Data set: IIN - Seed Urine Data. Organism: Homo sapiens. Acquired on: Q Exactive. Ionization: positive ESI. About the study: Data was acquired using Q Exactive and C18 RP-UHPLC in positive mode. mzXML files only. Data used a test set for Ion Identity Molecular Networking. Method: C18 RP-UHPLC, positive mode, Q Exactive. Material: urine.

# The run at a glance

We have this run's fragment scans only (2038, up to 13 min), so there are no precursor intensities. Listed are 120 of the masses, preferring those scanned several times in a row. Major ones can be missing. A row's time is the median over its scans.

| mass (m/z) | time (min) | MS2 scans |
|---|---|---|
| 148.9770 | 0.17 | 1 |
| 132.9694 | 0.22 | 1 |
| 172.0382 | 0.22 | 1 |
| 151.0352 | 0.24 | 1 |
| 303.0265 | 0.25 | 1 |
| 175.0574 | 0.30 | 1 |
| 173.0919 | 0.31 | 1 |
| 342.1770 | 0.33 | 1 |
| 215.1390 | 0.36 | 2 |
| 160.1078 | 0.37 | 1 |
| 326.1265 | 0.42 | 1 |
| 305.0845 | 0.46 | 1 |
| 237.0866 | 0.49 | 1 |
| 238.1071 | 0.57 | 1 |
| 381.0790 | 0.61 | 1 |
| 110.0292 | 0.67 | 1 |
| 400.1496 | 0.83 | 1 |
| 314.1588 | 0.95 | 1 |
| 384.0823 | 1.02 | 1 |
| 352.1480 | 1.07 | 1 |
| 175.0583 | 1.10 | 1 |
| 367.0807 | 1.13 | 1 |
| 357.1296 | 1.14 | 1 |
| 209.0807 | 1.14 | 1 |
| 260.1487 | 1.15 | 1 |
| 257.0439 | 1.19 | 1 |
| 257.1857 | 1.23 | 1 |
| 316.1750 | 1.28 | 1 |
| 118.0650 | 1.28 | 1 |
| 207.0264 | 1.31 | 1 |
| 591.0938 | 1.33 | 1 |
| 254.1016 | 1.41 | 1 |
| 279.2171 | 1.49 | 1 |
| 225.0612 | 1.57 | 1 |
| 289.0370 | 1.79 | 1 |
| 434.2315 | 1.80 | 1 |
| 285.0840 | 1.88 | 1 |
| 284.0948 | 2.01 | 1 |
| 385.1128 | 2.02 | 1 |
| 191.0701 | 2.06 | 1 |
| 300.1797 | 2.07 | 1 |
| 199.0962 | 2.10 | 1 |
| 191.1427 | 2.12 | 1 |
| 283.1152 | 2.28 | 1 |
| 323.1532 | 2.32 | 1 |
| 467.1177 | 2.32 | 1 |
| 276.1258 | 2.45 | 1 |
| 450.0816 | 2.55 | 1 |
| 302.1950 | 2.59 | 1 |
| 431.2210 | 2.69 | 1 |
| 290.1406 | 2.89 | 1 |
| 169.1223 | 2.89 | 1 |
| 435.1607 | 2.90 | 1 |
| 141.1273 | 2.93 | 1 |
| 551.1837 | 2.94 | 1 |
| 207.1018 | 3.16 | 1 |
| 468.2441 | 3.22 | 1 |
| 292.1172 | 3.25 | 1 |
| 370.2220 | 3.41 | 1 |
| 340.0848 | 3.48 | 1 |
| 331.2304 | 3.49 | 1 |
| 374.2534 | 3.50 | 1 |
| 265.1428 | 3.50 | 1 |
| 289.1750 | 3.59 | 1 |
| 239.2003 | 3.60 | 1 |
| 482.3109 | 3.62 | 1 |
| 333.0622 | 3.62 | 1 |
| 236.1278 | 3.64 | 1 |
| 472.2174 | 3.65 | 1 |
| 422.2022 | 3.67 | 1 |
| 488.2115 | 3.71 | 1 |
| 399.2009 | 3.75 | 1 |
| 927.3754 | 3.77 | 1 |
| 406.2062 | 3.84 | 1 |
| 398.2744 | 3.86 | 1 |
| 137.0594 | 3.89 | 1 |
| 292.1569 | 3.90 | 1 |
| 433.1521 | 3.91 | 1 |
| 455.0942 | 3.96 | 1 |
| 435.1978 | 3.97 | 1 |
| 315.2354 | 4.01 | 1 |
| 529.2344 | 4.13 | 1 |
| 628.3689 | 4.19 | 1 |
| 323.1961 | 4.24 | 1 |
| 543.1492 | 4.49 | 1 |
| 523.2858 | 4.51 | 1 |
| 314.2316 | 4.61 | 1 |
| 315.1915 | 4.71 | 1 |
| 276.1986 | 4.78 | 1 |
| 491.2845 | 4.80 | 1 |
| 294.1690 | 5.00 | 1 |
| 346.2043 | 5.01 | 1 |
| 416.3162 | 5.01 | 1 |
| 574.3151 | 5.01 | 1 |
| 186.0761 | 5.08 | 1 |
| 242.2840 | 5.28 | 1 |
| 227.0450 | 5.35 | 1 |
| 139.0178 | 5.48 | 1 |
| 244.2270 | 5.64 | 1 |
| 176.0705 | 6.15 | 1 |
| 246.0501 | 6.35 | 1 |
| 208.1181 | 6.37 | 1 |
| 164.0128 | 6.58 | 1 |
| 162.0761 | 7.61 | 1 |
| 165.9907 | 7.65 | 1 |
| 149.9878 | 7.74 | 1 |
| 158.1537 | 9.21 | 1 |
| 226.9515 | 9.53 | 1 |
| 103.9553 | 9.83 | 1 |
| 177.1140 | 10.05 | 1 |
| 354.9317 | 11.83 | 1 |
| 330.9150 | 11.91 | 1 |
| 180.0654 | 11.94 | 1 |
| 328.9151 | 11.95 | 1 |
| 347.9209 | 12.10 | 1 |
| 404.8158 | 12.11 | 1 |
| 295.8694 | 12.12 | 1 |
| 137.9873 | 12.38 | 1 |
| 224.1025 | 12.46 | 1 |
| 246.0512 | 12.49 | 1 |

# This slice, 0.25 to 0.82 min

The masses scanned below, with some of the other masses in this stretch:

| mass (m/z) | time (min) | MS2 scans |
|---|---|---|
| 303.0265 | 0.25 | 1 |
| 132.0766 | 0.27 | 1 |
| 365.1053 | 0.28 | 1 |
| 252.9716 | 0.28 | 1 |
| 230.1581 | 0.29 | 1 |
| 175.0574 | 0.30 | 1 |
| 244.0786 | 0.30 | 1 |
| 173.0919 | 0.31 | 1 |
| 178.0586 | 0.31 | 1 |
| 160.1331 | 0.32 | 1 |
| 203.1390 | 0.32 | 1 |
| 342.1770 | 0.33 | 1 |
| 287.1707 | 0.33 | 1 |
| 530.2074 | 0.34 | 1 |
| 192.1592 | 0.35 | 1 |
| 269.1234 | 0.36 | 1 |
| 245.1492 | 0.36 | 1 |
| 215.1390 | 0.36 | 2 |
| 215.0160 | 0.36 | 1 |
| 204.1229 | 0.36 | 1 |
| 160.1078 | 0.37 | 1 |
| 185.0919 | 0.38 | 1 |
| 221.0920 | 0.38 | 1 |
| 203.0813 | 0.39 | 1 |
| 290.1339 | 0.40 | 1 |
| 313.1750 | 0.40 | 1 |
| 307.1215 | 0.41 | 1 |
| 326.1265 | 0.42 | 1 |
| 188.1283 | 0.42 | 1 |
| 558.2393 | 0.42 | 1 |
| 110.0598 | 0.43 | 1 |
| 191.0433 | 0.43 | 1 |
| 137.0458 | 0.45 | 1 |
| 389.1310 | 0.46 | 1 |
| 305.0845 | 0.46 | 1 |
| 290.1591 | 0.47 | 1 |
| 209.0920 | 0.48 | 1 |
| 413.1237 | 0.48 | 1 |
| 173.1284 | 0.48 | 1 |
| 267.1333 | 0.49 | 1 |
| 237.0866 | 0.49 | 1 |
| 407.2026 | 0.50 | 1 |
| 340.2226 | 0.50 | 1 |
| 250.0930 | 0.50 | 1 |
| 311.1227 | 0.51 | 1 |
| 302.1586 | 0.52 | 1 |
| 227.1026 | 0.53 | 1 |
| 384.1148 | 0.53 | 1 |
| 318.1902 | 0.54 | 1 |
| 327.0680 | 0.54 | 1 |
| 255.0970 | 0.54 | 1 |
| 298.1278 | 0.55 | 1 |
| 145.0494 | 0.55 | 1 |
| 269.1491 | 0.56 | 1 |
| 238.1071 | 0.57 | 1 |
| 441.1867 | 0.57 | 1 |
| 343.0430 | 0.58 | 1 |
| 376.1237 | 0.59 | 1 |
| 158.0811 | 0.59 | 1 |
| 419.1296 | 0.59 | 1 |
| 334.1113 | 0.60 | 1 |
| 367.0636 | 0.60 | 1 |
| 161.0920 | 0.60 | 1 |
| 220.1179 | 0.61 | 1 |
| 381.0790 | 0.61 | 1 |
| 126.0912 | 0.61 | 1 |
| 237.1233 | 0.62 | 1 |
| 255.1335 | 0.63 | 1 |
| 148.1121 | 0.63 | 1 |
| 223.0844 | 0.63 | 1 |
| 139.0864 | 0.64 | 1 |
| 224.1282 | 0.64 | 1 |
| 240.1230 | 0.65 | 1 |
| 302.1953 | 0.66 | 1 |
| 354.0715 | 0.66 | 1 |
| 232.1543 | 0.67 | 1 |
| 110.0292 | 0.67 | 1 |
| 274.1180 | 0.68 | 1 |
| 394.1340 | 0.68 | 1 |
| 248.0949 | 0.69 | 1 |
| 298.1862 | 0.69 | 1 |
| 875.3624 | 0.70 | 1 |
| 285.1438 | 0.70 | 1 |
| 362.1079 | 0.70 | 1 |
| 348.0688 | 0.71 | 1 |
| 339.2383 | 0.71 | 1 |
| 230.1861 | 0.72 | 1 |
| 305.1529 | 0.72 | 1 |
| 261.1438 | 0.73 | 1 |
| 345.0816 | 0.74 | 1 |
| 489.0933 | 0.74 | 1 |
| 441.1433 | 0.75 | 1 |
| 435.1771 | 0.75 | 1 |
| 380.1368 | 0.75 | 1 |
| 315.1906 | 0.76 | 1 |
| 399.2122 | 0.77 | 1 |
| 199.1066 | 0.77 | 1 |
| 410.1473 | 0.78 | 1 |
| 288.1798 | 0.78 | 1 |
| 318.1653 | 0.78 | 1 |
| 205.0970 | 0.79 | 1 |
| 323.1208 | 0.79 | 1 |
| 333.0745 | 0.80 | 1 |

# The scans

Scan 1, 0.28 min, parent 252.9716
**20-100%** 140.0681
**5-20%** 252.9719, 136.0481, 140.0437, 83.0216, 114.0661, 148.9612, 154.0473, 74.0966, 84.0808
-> No annotation.

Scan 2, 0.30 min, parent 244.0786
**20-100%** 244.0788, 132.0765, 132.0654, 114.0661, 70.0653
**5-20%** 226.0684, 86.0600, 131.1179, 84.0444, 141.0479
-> Likely formula C8H15NO6 ([M+Na]+, ion C8H15NNaO6+). Confidence 0.92.
Peak formulas, by exact mass: 70.0653 C4H8N+; 84.0444 C4H6NO+; 86.0600 C4H8NO+; 132.0654 C5H10NO3+; 226.0684 C8H13NNaO5+; 244.0788 C8H15NNaO6+ precursor
Candidates for C8H15NO6 [M+Na]+, with the chance of each: N-acetylglucosamine, CC(=O)NC1C(O)OC(CO)C(O)C1O, p=6%; N-Acetyl-D-Mannosamine, CC(=O)NC(C=O)C(O)C(O)C(O)CO, p=5%; not listed, p=89%

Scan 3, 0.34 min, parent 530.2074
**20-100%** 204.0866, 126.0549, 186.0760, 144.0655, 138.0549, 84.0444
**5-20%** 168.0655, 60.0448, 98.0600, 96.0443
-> Likely formula C20H35NO15 ([M+H]+, ion C20H36NO15+). Confidence 0.97. Likely class: Organooxygen compounds.
Peak formulas, by exact mass: 60.0448 C2H6NO+; 84.0444 C4H6NO+; 96.0443 C5H6NO+; 98.0600 C5H8NO+; 126.0549 C6H8NO2+; 138.0549 C7H8NO2+; 144.0655 C6H10NO3+; 168.0655 C8H10NO3+; 186.0760 C8H12NO4+; 204.0866 C8H14NO5+
Candidates for C20H35NO15 [M+H]+, with the chance of each: Glycan A-Trisaccharide, CC(=O)NC1C(OC2C(O)C(CO)OC(O)C2OC2OC(C)C(O)C(O)C2O)OC(CO)C(O)C1O, p=21%; globo-H, CC(=O)NC1C(O)OC(CO)C(O)C1OC1OC(CO)C(O)C(O)C1OC1OC(C)C(O)C(O)C1O, p=10%; Glycan Le-X Trisaccharide, CC(=O)NC1C(O)OC(CO)C(OC2OC(CO)C(O)C(O)C2O)C1OC1OC(C)C(O)C(O)C1O, p=5%; Glycan Le-A Trisaccharide, CC(=O)NC1C(O)OC(CO)C(OC2OC(C)C(O)C(O)C2O)C1OC1OC(CO)C(O)C(O)C1O, p=4%; not listed, p=60%

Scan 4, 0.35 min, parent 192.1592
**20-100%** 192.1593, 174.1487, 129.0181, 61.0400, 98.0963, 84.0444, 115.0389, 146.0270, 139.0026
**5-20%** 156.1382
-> Tentatively Triisopropanolamine, CC(O)CN(CC(C)O)CC(C)O (C9H21NO3, [M+H]+).

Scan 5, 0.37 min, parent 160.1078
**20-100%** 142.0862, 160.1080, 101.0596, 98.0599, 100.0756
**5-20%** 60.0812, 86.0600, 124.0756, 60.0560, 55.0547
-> Likely formula C6H13N3O2 ([M+H]+, ion C6H14N3O2+). Confidence 0.96.
Peak formulas, by exact mass: 55.0547 C4H7+; 60.0812 C3H10N+; 86.0600 C4H8NO+; 98.0599 C5H8NO+; 100.0756 C5H10NO+; 101.0596 C5H9O2+; 160.1080 C6H14N3O2+ precursor
Candidates for C6H13N3O2 [M+H]+, with the chance of each: delta-guanidinovaleric acid, N=C(N)NCCCCC(=O)O, p=14%; not listed, p=86%

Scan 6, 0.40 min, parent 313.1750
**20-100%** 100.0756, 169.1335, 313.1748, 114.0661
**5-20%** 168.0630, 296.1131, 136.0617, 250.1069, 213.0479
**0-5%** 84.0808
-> Low-mass fragments fit 169.1335 C9H17N2O+, 136.0617 C5H6N5+, 114.0661 C4H8N3O+, 100.0756 C5H10NO+.

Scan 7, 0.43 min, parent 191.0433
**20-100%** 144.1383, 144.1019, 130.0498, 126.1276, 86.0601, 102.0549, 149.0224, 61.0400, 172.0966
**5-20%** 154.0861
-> Low-mass fragments fit 130.0498 C5H8NO3+.

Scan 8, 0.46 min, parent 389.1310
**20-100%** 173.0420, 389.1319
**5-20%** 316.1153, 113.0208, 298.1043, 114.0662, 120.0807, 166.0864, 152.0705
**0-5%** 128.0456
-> Likely formula C17H22N2O7 ([M+Na]+, ion C17H22N2NaO7+). Confidence 0.94.
Peak formulas, by exact mass: 113.0208 C3H6NaO3+; 120.0807 C8H10N+; 152.0705 C8H10NO2+; 166.0864 C9H12NO2+; 173.0420 C5H10NaO5+; 298.1043 C15H17NNaO4+; 316.1153 C15H19NNaO5+; 389.1319 C17H22N2NaO7+ precursor
Candidates for C17H22N2O7 [M+Na]+, with the chance of each: O=C(O)C1Cc2c([nH]c3ccccc23)C(C(O)C(O)C(O)C(O)CO)N1, p=49%; Tryptophan 2-C-mannoside, NC(Cc1c(C2OC(CO)C(O)C(O)C2O)[nH]c2ccccc12)C(=O)O, p=15%; CCC(O)C(O)(O)C(O)(O)C1NC(C(=O)O)Cc2c1[nH]c1ccccc21, p=4%; not listed, p=32%

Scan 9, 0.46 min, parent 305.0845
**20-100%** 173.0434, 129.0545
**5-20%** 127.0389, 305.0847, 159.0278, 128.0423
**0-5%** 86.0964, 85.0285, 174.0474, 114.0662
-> Precursor loses C5H8O4 to 173.0434. Low-mass fragments fit 129.0545 C6H9O3+, 127.0389 C6H7O3+.

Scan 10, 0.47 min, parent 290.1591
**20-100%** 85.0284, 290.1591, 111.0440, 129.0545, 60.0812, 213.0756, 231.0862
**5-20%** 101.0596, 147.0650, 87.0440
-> C13H23NO6, seen as [M+H]+: CAR 6:1;O2.
Peak formulas, by exact mass: 60.0812 C3H10N+; 85.0284 C4H5O2+; 101.0596 C5H9O2+; 111.0440 C6H7O2+; 129.0545 C6H9O3+; 213.0756 C10H13O5+; 231.0862 C10H15O6+; 290.1591 C13H24NO6+ precursor

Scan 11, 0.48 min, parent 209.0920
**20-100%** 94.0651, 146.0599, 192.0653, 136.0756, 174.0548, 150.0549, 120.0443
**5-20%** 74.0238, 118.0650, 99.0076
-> Level 2: Kynurenine | C10H12N2O3 | [M+H]+ | Nc1ccccc1C(=O)CC(N)C(=O)O. Compound class: Organooxygen compounds.
Peak formulas, by exact mass: 74.0238 C2H4NO2+; 94.0651 C6H8N+ (*c1ccccc1N); 99.0076 C4H3O3+; 118.0650 C8H8N+; 120.0443 C7H6NO+ (*C(=O)c1ccccc1N); 136.0756 C8H10NO+ (*CC(=O)c1ccccc1N); 146.0599 C9H8NO+; 150.0549 C8H8NO2+; 174.0548 C10H8NO2+; 192.0653 C10H10NO3+

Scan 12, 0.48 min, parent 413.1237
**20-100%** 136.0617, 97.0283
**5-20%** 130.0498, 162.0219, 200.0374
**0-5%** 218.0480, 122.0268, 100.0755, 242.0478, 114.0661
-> Likely formula C15H20N6O6S ([M+H]+, ion C15H21N6O6S+). Confidence 0.99. Likely class: 5'-deoxyribonucleosides.
Peak formulas, by exact mass: 97.0283 C5H5O2+; 130.0498 C5H8NO3+; 136.0617 C5H6N5+; 162.0219 C5H8NO3S+; 200.0374 C8H10NO3S+; 218.0480 C8H12NO4S+
Candidates for C15H20N6O6S [M+H]+, with the chance of each: CC(=O)NC(CSCC1OC(n2cnc3c(N)ncnc32)C(O)C1O)C(=O)O (in silico), p=22%; not listed, p=78%

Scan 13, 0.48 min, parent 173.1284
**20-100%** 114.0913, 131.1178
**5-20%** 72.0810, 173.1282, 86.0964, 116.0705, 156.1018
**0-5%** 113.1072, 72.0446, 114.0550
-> Likely formula C8H16N2O2 ([M+H]+, ion C8H17N2O2+). Confidence 0.96. Likely class: Carboxylic acids and derivatives.
Peak formulas, by exact mass: 72.0446 C3H6NO+; 72.0810 C4H10N+; 86.0964 C5H12N+; 113.1072 C6H13N2+; 114.0550 C5H8NO2+; 114.0913 C6H12NO+; 116.0705 C5H10NO2+; 131.1178 C6H15N2O+; 156.1018 C8H14NO2+; 173.1282 C8H17N2O2+ precursor

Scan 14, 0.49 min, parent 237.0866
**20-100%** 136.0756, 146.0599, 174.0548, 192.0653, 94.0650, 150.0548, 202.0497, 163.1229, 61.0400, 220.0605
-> Putatively Formylkynurenine (C11H12N2O4, [M+H]+): c1cccc(NC=O)c1C(=O)CC(N)C(=O)O. Belongs to Organic oxygen compounds > Organooxygen compounds.
Peak formulas, by exact mass: 94.0650 C6H8N+; 136.0756 C8H10NO+; 146.0599 C9H8NO+; 150.0548 C8H8NO2+ (*C(=O)c1ccccc1NC=O); 174.0548 C10H8NO2+; 192.0653 C10H10NO3+; 202.0497 C11H8NO3+; 220.0605 C11H10NO4+

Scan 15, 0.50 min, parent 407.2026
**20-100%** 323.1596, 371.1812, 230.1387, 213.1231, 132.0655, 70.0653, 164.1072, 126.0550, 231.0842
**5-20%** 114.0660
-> Likely formula C17H30N2O9 ([M+H]+, ion C17H31N2O9+). Confidence 0.92. Likely class: Carboxylic acids and derivatives.
Peak formulas, by exact mass: 70.0653 C4H8N+; 126.0550 C6H8NO2+; 132.0655 C5H10NO3+; 164.1072 C10H14NO+; 213.1231 C10H17N2O3+; 230.1387 C11H20NO4+; 323.1596 C16H23N2O5+; 371.1812 C17H27N2O7+

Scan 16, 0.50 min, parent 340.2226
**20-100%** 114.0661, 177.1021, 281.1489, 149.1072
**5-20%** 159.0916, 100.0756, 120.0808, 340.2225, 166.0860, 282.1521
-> Precursor loses C3H9N to 281.1489. Ranked ion formulas (unconfirmed): C17H30N3O4+ 0.57. If right, neutral C17H29N3O4, [M+H]+. Under C17H30N3O4+: fragment formulas: 281.1489 C14H21N2O4+, 177.1021 C10H13N2O+, 166.0860 C9H12NO2+, 159.0916 C10H11N2+, 149.1072 C9H13N2+, 120.0808 C8H10N+, 114.0661 C4H8N3O+, 100.0756 C5H10NO+.

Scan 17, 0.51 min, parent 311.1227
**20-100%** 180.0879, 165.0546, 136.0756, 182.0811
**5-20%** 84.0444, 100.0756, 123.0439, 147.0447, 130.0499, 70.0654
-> [M+H]+ of C14H18N2O6: Glutamyltyrosine, NC(CCC(=O)NC(Cc1ccc(O)cc1)C(=O)O)C(=O)O. Confidence 0.91. Likely class: Carboxylic acids and derivatives.
Peak formulas, by exact mass: 70.0654 C4H8N+; 84.0444 C4H6NO+; 100.0756 C5H10NO+; 123.0439 C7H7O2+; 130.0499 C5H8NO3+ (*C(=O)CCC(N)C(=O)O); 136.0756 C8H10NO+ tyrosine immonium; 147.0447 C9H7O2+; 165.0546 C9H9O3+ (*C(Cc1ccc(O)cc1)C(=O)O); 182.0811 C9H12NO3+ (*NC(Cc1ccc(O)cc1)C(=O)O)
Candidates for C14H18N2O6 [M+H]+, with the chance of each: Glutamyltyrosine, NC(CCC(=O)NC(Cc1ccc(O)cc1)C(=O)O)C(=O)O, p=91%; not listed, p=9%

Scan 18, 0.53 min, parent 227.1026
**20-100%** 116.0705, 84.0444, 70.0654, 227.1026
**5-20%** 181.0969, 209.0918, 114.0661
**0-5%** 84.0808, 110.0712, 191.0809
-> Putatively PyroGlu-Pro (C10H14N2O4, [M+H]+): O=C1CCC(C(=O)N2CCCC2C(=O)O)N1.
Peak formulas, by exact mass: 70.0654 C4H8N+ pyrrolinium (proline/pyrrolidine immonium); 84.0444 C4H6NO+ (*C1CCC(=O)N1); 84.0808 C5H10N+; 116.0705 C5H10NO2+; 181.0969 C9H13N2O2+; 209.0918 C10H13N2O3+; 227.1026 C10H15N2O4+ precursor

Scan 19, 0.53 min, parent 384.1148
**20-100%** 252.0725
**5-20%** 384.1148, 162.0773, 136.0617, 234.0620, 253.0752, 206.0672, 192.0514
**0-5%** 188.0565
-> S-N6-succinyladenosine, C14H17N5O8, [M+H]+, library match (level 2). SMILES n1cnc(NC(CC(=O)O)C(=O)O)c2ncn(C3OC(CO)C(O)C3O)c12.
Peak formulas, by exact mass: 136.0617 C5H6N5+ protonated adenine; 162.0773 C7H8N5+; 188.0565 C8H6N5O+; 192.0514 C7H6N5O2+; 206.0672 C8H8N5O2+; 234.0620 C9H8N5O3+; 252.0725 C9H10N5O4+ (*n1cnc2c(NC(CC(=O)O)C(=O)O)ncnc21); 384.1148 C14H18N5O8+ precursor

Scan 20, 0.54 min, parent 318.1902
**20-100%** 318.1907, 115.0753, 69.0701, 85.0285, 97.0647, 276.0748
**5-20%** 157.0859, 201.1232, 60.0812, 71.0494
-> Lipid: CAR 8:1;O2 (C15H27NO6, [M+H]+).
Peak formulas, by exact mass: 60.0812 C3H10N+; 69.0701 C5H9+; 71.0494 C4H7O+; 85.0285 C4H5O2+; 97.0647 C6H9O+; 115.0753 C6H11O2+; 157.0859 C8H13O3+; 318.1907 C15H28NO6+ precursor

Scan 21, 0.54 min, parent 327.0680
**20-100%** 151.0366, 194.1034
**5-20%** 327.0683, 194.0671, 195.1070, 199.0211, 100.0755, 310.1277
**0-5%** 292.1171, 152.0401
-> Likely formula C12H16O9 ([M+Na]+, ion C12H16NaO9+). Confidence 0.97. Likely class: Organooxygen compounds.
Peak formulas, by exact mass: 151.0366 C6H8NaO3+; 199.0211 C6H8NaO6+; 327.0683 C12H16NaO9+ precursor
Candidates for C12H16O9 [M+Na]+, with the chance of each: CC1=C(OC2OC(C(=O)O)C(O)C(O)C2O)C(=O)C(C)O1 (in silico), p=11%; not listed, p=89%

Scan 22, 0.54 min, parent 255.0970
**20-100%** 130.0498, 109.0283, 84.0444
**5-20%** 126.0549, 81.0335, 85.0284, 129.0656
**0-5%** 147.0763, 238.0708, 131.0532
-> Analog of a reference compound (CC=CC=CC(=O)NC(CCC(N)=O)C(=O)O); mass difference +13.9793, +O -H2. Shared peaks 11, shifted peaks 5. Ion C11H15N2O5+, neutral C11H14N2O5. Probably CH2 oxidized to a carbonyl; the site is not known. The scaffold is a hypothesis.
Peak formulas, by exact mass: 81.0335 C5H5O+; 84.0444 C4H6NO+; 85.0284 C4H5O2+; 109.0283 C6H5O2+; 126.0549 C6H8NO2+; 129.0656 C5H9N2O2+; 130.0498 C5H8NO3+; 147.0763 C5H11N2O3+; 238.0708 C11H12NO5+

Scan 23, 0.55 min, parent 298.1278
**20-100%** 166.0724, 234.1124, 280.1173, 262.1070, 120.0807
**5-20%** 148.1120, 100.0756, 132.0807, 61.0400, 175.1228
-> Likely formula C14H19NO6 ([M+H]+, ion C14H20NO6+). Confidence 0.92. Likely class: Carboxylic acids and derivatives.
Peak formulas, by exact mass: 100.0756 C5H10NO+; 120.0807 C8H10N+; 132.0807 C9H10N+; 148.1120 C10H14N+; 234.1124 C13H16NO3+; 262.1070 C14H16NO4+; 280.1173 C14H18NO5+
Candidates for C14H19NO6 [M+H]+, with the chance of each: O=C(O)C(Cc1ccccc1)NCC(=O)C(O)C(O)CO, p=17%; O=C(O)C(Cc1ccccc1)NCC1(O)OCC(O)C1O, p=14%; not listed, p=69%

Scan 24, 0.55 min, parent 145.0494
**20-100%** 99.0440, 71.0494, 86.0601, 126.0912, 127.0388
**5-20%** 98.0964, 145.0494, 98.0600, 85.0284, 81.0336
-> Composition C6H9O4+; not identified further. Confidence 1.00.
Peak formulas, by exact mass: 71.0494 C4H7O+; 81.0336 C5H5O+; 85.0284 C4H5O2+; 99.0440 C5H7O2+; 127.0388 C6H7O3+; 145.0494 C6H9O4+ precursor

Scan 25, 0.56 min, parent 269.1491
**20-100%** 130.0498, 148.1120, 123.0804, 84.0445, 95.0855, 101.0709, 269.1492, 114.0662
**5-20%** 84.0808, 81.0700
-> Likely formula C13H20N2O4 ([M+H]+, ion C13H21N2O4+). Confidence 0.71.
Peak formulas, by exact mass: 81.0700 C6H9+; 84.0445 C4H6NO+; 84.0808 C5H10N+; 95.0855 C7H11+; 101.0709 C4H9N2O+; 123.0804 C8H11O+; 130.0498 C5H8NO3+; 148.1120 C10H14N+; 269.1492 C13H21N2O4+ precursor

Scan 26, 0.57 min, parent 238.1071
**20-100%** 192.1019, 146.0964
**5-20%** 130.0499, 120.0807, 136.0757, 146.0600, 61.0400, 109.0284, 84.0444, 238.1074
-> Likely formula C12H15NO4 ([M+H]+, ion C12H16NO4+). Confidence 0.96.
Peak formulas, by exact mass: 84.0444 C4H6NO+; 109.0284 C6H5O2+; 120.0807 C8H10N+; 130.0499 C5H8NO3+; 136.0757 C8H10NO+; 146.0600 C9H8NO+; 146.0964 C10H12N+; 192.1019 C11H14NO2+; 238.1074 C12H16NO4+ precursor

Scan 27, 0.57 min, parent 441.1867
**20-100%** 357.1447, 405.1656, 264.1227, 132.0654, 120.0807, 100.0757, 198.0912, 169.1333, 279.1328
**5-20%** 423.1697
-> Likely formula C20H28N2O9 ([M+H]+, ion C20H29N2O9+). Confidence 0.97. Likely class: Carboxylic acids and derivatives.
Peak formulas, by exact mass: 100.0757 C5H10NO+; 120.0807 C8H10N+; 132.0654 C5H10NO3+; 169.1333 C9H17N2O+; 198.0912 C13H12NO+; 264.1227 C14H18NO4+; 279.1328 C14H19N2O4+; 357.1447 C19H21N2O5+; 405.1656 C20H25N2O7+
Candidates for C20H28N2O9 [M+H]+, with the chance of each: O=C(CNC(Cc1ccccc1)C(=O)N1CC(O)CC1C(=O)O)C(O)C(O)C(O)CO (in silico), p=19%; not listed, p=81%

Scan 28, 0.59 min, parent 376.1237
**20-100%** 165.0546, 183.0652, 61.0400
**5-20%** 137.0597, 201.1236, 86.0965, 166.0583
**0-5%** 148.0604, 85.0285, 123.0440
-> Likely formula C15H18O10 ([M+NH4]+, ion C15H22NO10+). Confidence 0.96. Likely class: Organooxygen compounds.
Peak formulas, by exact mass: 137.0597 C8H9O2+; 165.0546 C9H9O3+; 183.0652 C9H11O4+
Candidates for C15H18O10 [M+NH4]+, with the chance of each: O=C(O)CCc1cc(O)cc(OC2OC(C(=O)O)C(O)C(O)C2O)c1, p=8%; O=C(CCc1cc(O)cc(O)c1)OC1OC(C(=O)O)C(O)C(O)C1O (in silico), p=3%; not listed, p=89%

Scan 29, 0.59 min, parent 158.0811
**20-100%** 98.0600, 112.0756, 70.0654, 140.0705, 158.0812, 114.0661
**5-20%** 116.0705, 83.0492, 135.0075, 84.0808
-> Composition C7H12NO3+; not identified further. Confidence 1.00.
Peak formulas, by exact mass: 70.0654 C4H8N+; 83.0492 C5H7O+; 84.0808 C5H10N+; 98.0600 C5H8NO+; 112.0756 C6H10NO+; 116.0705 C5H10NO2+; 140.0705 C7H10NO2+; 158.0812 C7H12NO3+ precursor

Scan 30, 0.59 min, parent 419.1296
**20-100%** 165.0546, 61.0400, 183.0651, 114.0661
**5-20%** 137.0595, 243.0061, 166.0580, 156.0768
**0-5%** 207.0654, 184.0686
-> Low-mass fragments fit 156.0768 C6H10N3O2+, 114.0661 C4H8N3O+.

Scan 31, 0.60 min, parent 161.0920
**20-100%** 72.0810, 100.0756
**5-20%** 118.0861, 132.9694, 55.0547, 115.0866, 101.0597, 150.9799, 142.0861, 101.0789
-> Likely formula C6H12N2O3 ([M+H]+, ion C6H13N2O3+). Confidence 0.99.
Peak formulas, by exact mass: 55.0547 C4H7+; 72.0810 C4H10N+; 100.0756 C5H10NO+; 101.0597 C5H9O2+; 115.0866 C5H11N2O+; 118.0861 C5H12NO2+
Candidates for C6H12N2O3 [M+H]+, with the chance of each: N-carbamoyl-valine, CC(C)C(NC(N)=O)C(=O)O, p=35%; not listed, p=65%

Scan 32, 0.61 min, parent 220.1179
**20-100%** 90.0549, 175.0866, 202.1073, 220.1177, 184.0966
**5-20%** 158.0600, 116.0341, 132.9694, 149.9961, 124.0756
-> [M+H]+ of C9H17NO5: pantothenic acid, CC(C)(CO)C(O)C(=O)NCCC(=O)O. Confidence 0.92.
Peak formulas, by exact mass: 90.0549 C3H8NO2+; 116.0341 C4H6NO3+ (*C(=O)NCCC(=O)O); 124.0756 C7H10NO+; 184.0966 C9H14NO3+; 202.1073 C9H16NO4+; 220.1177 C9H18NO5+ precursor
Candidates for C9H17NO5 [M+H]+, with the chance of each: pantothenic acid, CC(C)(CO)C(O)C(=O)NCCC(=O)O, p=92%; not listed, p=8%

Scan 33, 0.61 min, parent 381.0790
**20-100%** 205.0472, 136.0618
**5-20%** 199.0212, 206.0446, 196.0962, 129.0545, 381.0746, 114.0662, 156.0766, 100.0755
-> Comes out with scan 28, and the two masses fit one molecule, C15H18O10, as [M+NH4]+ there and [M+Na]+ here. So this ion is probably C15H18NaO10+.
Peak formulas, by exact mass: 129.0545 C6H9O3+; 199.0212 C6H8NaO6+; 205.0472 C9H10NaO4+; 381.0746 C15H18NaO10+ precursor

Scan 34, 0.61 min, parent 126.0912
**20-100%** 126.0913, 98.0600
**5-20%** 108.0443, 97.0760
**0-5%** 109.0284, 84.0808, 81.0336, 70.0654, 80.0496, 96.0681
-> Composition C7H12NO+; not identified further. Possibly formed in the source. Confidence 0.99.
Peak formulas, by exact mass: 70.0654 C4H8N+; 80.0496 C5H6N+; 81.0336 C5H5O+; 84.0808 C5H10N+; 98.0600 C5H8NO+; 126.0913 C7H12NO+ precursor

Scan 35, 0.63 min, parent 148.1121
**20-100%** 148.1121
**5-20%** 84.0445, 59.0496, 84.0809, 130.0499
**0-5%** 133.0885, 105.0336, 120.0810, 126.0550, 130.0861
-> Composition C10H14N+; not identified further. A better scan would help confirm this.

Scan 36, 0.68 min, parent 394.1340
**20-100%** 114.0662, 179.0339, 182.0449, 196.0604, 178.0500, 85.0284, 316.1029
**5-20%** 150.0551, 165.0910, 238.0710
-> Likely formula C15H23NO11 ([M+H]+, ion C15H24NO11+). Confidence 0.91.
Peak formulas, by exact mass: 85.0284 C4H5O2+; 150.0551 C8H8NO2+; 165.0910 C10H13O2+; 178.0500 C9H8NO3+; 179.0339 C9H7O4+; 182.0449 C8H8NO4+; 196.0604 C9H10NO4+; 316.1029 C13H18NO8+
Candidates for C15H23NO11 [M+H]+, with the chance of each: CC(=O)NC1C(O)CC(O)(C(=O)O)OC1C(OC(C)=O)C(O)COC(C)=O, p=24%; CC(=O)NC1C(O)CC(O)(C(=O)O)OC1C(O)C(COC(C)=O)OC(C)=O, p=7%; CC(=O)NC(C(O)CC(=O)C(=O)O)C(O)C(OC(C)=O)C(O)COC(C)=O, p=4%; not listed, p=65%

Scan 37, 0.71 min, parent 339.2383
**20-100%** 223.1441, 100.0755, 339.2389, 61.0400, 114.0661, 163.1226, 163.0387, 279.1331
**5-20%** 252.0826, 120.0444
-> Low-mass fragments fit 163.1226 C10H15N2+, 114.0661 C4H8N3O+, 100.0755 C5H10NO+. Ranked ion formulas (unconfirmed): C17H31N4O3+ 0.32.

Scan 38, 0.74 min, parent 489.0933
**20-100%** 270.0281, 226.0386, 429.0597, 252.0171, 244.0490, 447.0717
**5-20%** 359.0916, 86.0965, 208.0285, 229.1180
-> Low-mass fragments fit 86.0965 C5H12N+.

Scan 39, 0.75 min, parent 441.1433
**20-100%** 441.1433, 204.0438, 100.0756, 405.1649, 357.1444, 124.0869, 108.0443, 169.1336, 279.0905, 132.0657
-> Tentatively Cc1cc(C)nc(NS(=O)(=O)c2ccc(NC3OC(CO)C(O)C(O)C3O)cc2)n1 (C18H24N4O7S, [M+H]+). Confidence 0.70. Likely class: Benzene and substituted derivatives.
Peak formulas, by exact mass: 100.0756 C5H10NO+; 108.0443 C6H6NO+; 124.0869 C6H10N3+; 132.0657 C5H10NO3+; 169.1336 C9H17N2O+; 279.0905 C12H15N4O2S+; 441.1433 C18H25N4O7S+ precursor
Candidates for C18H24N4O7S [M+H]+, with the chance of each: Cc1cc(C)nc(NS(=O)(=O)c2ccc(NC3OC(CO)C(O)C(O)C3O)cc2)n1, p=70%; not listed, p=30%

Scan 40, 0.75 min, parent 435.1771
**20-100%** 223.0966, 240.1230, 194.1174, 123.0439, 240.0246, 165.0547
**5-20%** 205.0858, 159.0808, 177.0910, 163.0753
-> Low-mass fragments fit 123.0439 C7H7O2+.

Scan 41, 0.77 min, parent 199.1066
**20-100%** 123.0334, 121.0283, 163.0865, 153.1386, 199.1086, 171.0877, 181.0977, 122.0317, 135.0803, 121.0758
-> Ion formula probably C9H15N2O3+. A better scan would help confirm this. Confidence 0.75.
Peak formulas, by exact mass: 121.0283 C7H5O2+; 121.0758 C7H9N2+; 163.0865 C9H11N2O+; 181.0977 C9H13N2O2+; 199.1086 C9H15N2O3+ precursor

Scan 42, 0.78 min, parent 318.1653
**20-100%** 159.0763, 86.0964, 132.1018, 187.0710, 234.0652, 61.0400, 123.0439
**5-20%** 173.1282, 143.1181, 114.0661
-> Likely formula C13H23N3O6 ([M+H]+, ion C13H24N3O6+). Confidence 0.76.
Peak formulas, by exact mass: 86.0964 C5H12N+; 114.0661 C4H8N3O+; 123.0439 C7H7O2+; 132.1018 C6H14NO2+; 143.1181 C7H15N2O+; 159.0763 C6H11N2O3+; 173.1282 C8H17N2O2+; 187.0710 C7H11N2O4+
Candidates for C13H23N3O6 [M+H]+, with the chance of each: Asp-Ala-Ile, CCC(C)C(NC(=O)C(C)NC(=O)C(N)CC(=O)O)C(=O)O, p=20%; Ala-Asp-Ile, CCC(C)C(NC(=O)C(CC(=O)O)NC(=O)C(C)N)C(=O)O, p=10%; Gly-Glu-Leu, CC(C)CC(NC(=O)C(CCC(=O)O)NC(=O)CN)C(=O)O, p=9%; Ala-Asp-Leu, CC(C)CC(NC(=O)C(CC(=O)O)NC(=O)C(C)N)C(=O)O, p=8%; Gly-Glu-Ile, CCC(C)C(NC(=O)C(CCC(=O)O)NC(=O)CN)C(=O)O, p=7%; not listed, p=46%

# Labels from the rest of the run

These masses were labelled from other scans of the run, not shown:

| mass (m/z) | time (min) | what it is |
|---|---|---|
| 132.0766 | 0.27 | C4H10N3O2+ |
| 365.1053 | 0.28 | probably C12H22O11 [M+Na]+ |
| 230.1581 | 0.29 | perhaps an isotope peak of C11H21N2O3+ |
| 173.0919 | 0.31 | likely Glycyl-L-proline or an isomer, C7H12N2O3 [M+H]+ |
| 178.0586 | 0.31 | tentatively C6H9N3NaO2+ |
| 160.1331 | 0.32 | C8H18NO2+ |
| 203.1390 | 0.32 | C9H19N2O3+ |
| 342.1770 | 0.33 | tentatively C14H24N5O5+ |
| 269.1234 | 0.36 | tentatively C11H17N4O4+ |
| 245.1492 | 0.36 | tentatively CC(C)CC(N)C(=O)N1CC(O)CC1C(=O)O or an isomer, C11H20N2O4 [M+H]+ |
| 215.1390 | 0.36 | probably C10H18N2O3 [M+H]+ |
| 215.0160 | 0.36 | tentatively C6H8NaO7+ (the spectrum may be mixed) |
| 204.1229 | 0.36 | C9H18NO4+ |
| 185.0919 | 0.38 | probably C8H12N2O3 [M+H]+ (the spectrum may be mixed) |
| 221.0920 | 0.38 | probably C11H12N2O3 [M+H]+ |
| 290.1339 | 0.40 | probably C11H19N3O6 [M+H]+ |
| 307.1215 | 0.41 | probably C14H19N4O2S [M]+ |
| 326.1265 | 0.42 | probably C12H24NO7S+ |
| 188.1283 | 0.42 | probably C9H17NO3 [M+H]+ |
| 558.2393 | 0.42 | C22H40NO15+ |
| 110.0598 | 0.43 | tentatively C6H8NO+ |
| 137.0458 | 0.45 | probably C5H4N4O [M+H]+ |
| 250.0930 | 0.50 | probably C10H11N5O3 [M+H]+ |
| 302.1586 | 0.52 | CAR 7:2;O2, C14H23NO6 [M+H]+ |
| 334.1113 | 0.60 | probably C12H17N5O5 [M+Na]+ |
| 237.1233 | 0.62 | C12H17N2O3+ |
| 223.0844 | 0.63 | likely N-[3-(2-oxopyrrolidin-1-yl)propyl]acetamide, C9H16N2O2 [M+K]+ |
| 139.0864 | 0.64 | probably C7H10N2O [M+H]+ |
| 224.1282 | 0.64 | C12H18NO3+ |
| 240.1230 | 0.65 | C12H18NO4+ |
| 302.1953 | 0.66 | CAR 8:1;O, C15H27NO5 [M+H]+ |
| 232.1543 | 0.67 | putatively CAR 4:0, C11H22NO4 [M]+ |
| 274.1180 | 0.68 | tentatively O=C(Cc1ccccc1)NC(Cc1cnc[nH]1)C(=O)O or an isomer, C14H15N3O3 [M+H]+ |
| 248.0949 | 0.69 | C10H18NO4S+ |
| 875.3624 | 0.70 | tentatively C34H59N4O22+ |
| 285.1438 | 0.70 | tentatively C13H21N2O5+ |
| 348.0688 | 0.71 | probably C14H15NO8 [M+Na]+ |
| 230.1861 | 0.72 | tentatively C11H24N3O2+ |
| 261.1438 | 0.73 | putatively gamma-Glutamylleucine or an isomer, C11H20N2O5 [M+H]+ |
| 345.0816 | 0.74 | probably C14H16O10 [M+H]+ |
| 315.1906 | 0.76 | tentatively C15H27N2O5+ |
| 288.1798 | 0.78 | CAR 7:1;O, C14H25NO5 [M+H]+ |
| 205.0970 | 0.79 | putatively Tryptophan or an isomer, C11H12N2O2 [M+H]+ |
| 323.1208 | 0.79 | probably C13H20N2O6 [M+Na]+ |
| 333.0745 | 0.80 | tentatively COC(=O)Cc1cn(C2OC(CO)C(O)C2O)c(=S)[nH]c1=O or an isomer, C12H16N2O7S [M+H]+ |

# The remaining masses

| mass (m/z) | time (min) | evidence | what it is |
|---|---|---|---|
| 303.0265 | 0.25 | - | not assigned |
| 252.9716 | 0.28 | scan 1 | not assigned |
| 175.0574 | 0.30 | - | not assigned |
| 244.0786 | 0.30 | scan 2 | probably C8H15NO6 [M+Na]+ |
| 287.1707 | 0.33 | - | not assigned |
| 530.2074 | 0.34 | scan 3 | probably C20H35NO15 [M+H]+ |
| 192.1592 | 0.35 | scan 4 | tentatively Triisopropanolamine, C9H21NO3 [M+H]+, usually a lab contaminant |
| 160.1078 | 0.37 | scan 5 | probably C6H13N3O2 [M+H]+ |
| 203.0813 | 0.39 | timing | probably [M+H-H2O]+ of the molecule that gives 221.0920 (C11H12N2O3) |
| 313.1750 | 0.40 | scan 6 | not assigned |
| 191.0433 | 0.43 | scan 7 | not assigned |
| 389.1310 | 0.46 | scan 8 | probably C17H22N2O7 [M+Na]+ |
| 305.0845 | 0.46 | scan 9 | not assigned |
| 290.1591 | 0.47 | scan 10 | putatively CAR 6:1;O2, C13H23NO6 [M+H]+ |
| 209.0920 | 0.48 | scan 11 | putatively Kynurenine, C10H12N2O3 [M+H]+ |
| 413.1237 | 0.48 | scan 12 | probably C15H20N6O6S [M+H]+ |
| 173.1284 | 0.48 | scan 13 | probably C8H16N2O2 [M+H]+ |
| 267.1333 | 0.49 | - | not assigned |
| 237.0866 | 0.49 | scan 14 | putatively Formylkynurenine, C11H12N2O4 [M+H]+ |
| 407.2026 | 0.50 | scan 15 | probably C17H30N2O9 [M+H]+ |
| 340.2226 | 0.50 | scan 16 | not assigned |
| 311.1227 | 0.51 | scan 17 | Glutamyltyrosine, C14H18N2O6 [M+H]+ |
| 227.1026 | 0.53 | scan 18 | putatively PyroGlu-Pro, C10H14N2O4 [M+H]+ |
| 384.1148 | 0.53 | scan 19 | putatively S-N6-succinyladenosine, C14H17N5O8 [M+H]+ |
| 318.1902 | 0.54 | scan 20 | CAR 8:1;O2, C15H27NO6 [M+H]+ |
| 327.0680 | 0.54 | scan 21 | probably C12H16O9 [M+Na]+ |
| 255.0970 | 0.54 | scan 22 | C11H15N2O5+ |
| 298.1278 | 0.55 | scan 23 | probably C14H19NO6 [M+H]+ |
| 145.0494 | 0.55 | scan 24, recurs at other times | C6H9O4+ (perhaps background, or a peak's tail) |
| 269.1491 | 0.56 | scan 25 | probably C13H20N2O4 [M+H]+ |
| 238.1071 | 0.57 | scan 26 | probably C12H15NO4 [M+H]+ |
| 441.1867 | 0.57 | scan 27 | probably C20H28N2O9 [M+H]+ |
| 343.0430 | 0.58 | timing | probably [M+K]+ of the molecule that gives 327.0680 (C12H16O9) |
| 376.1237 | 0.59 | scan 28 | probably C15H18O10 [M+NH4]+ |
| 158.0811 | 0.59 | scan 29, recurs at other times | C7H12NO3+ (perhaps background, or a peak's tail) |
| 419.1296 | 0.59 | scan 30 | not assigned |
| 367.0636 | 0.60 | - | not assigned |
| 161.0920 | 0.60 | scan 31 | probably C6H12N2O3 [M+H]+ |
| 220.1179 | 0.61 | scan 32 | pantothenic acid, C9H17NO5 [M+H]+ |
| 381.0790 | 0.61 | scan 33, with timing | probably [M+Na]+ of the molecule that gives 376.1237 (C15H18O10) |
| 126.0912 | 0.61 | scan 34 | C7H12NO+ |
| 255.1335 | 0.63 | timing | probably [M+NH4]+ of the molecule that gives 238.1071 (C12H15NO4) |
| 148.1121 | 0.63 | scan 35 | probably C10H14N+ |
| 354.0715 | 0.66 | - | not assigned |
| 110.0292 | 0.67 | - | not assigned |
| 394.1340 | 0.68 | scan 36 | probably C15H23NO11 [M+H]+ |
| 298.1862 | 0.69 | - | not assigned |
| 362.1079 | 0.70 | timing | probably [M+NH4]+ of the molecule that gives 345.0816 (C14H16O10) |
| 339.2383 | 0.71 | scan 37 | not assigned |
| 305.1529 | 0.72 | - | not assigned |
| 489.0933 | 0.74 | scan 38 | not assigned |
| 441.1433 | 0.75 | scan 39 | tentatively Cc1cc(C)nc(NS(=O)(=O)c2ccc(NC3OC(CO)C(O)C(O)C3O)cc2)n1, C18H24N4O7S [M+H]+ |
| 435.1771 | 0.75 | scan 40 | not assigned |
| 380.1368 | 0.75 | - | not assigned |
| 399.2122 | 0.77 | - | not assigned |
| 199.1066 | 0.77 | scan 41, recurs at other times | tentatively C9H15N2O3+ (perhaps background, or a peak's tail) |
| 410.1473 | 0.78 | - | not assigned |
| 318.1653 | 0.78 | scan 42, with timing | probably [M+NH4]+ of the molecule that gives 323.1208 (C13H20N2O6) |

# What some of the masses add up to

- At 0.38 min, 2 masses probably come from one molecule, C11H12N2O3: 221.0920 [M+H]+ and 203.0813 [M+H-H2O]+.
- At 0.54 min, 2 masses probably come from one molecule, C12H16O9: 327.0680 [M+Na]+ and 343.0430 [M+K]+.
- At 0.57 min, 2 masses probably come from one molecule, C12H15NO4: 238.1071 [M+H]+ and 255.1335 [M+NH4]+.
- At 0.59 min, 2 masses probably come from one molecule, C15H18O10: 376.1237 [M+NH4]+ and 381.0790 [M+Na]+.
- At 0.74 min, 2 masses probably come from one molecule, C14H16O10: 345.0816 [M+H]+ and 362.1079 [M+NH4]+.
- At 0.79 min, 2 masses probably come from one molecule, C13H20N2O6: 323.1208 [M+Na]+ and 318.1653 [M+NH4]+.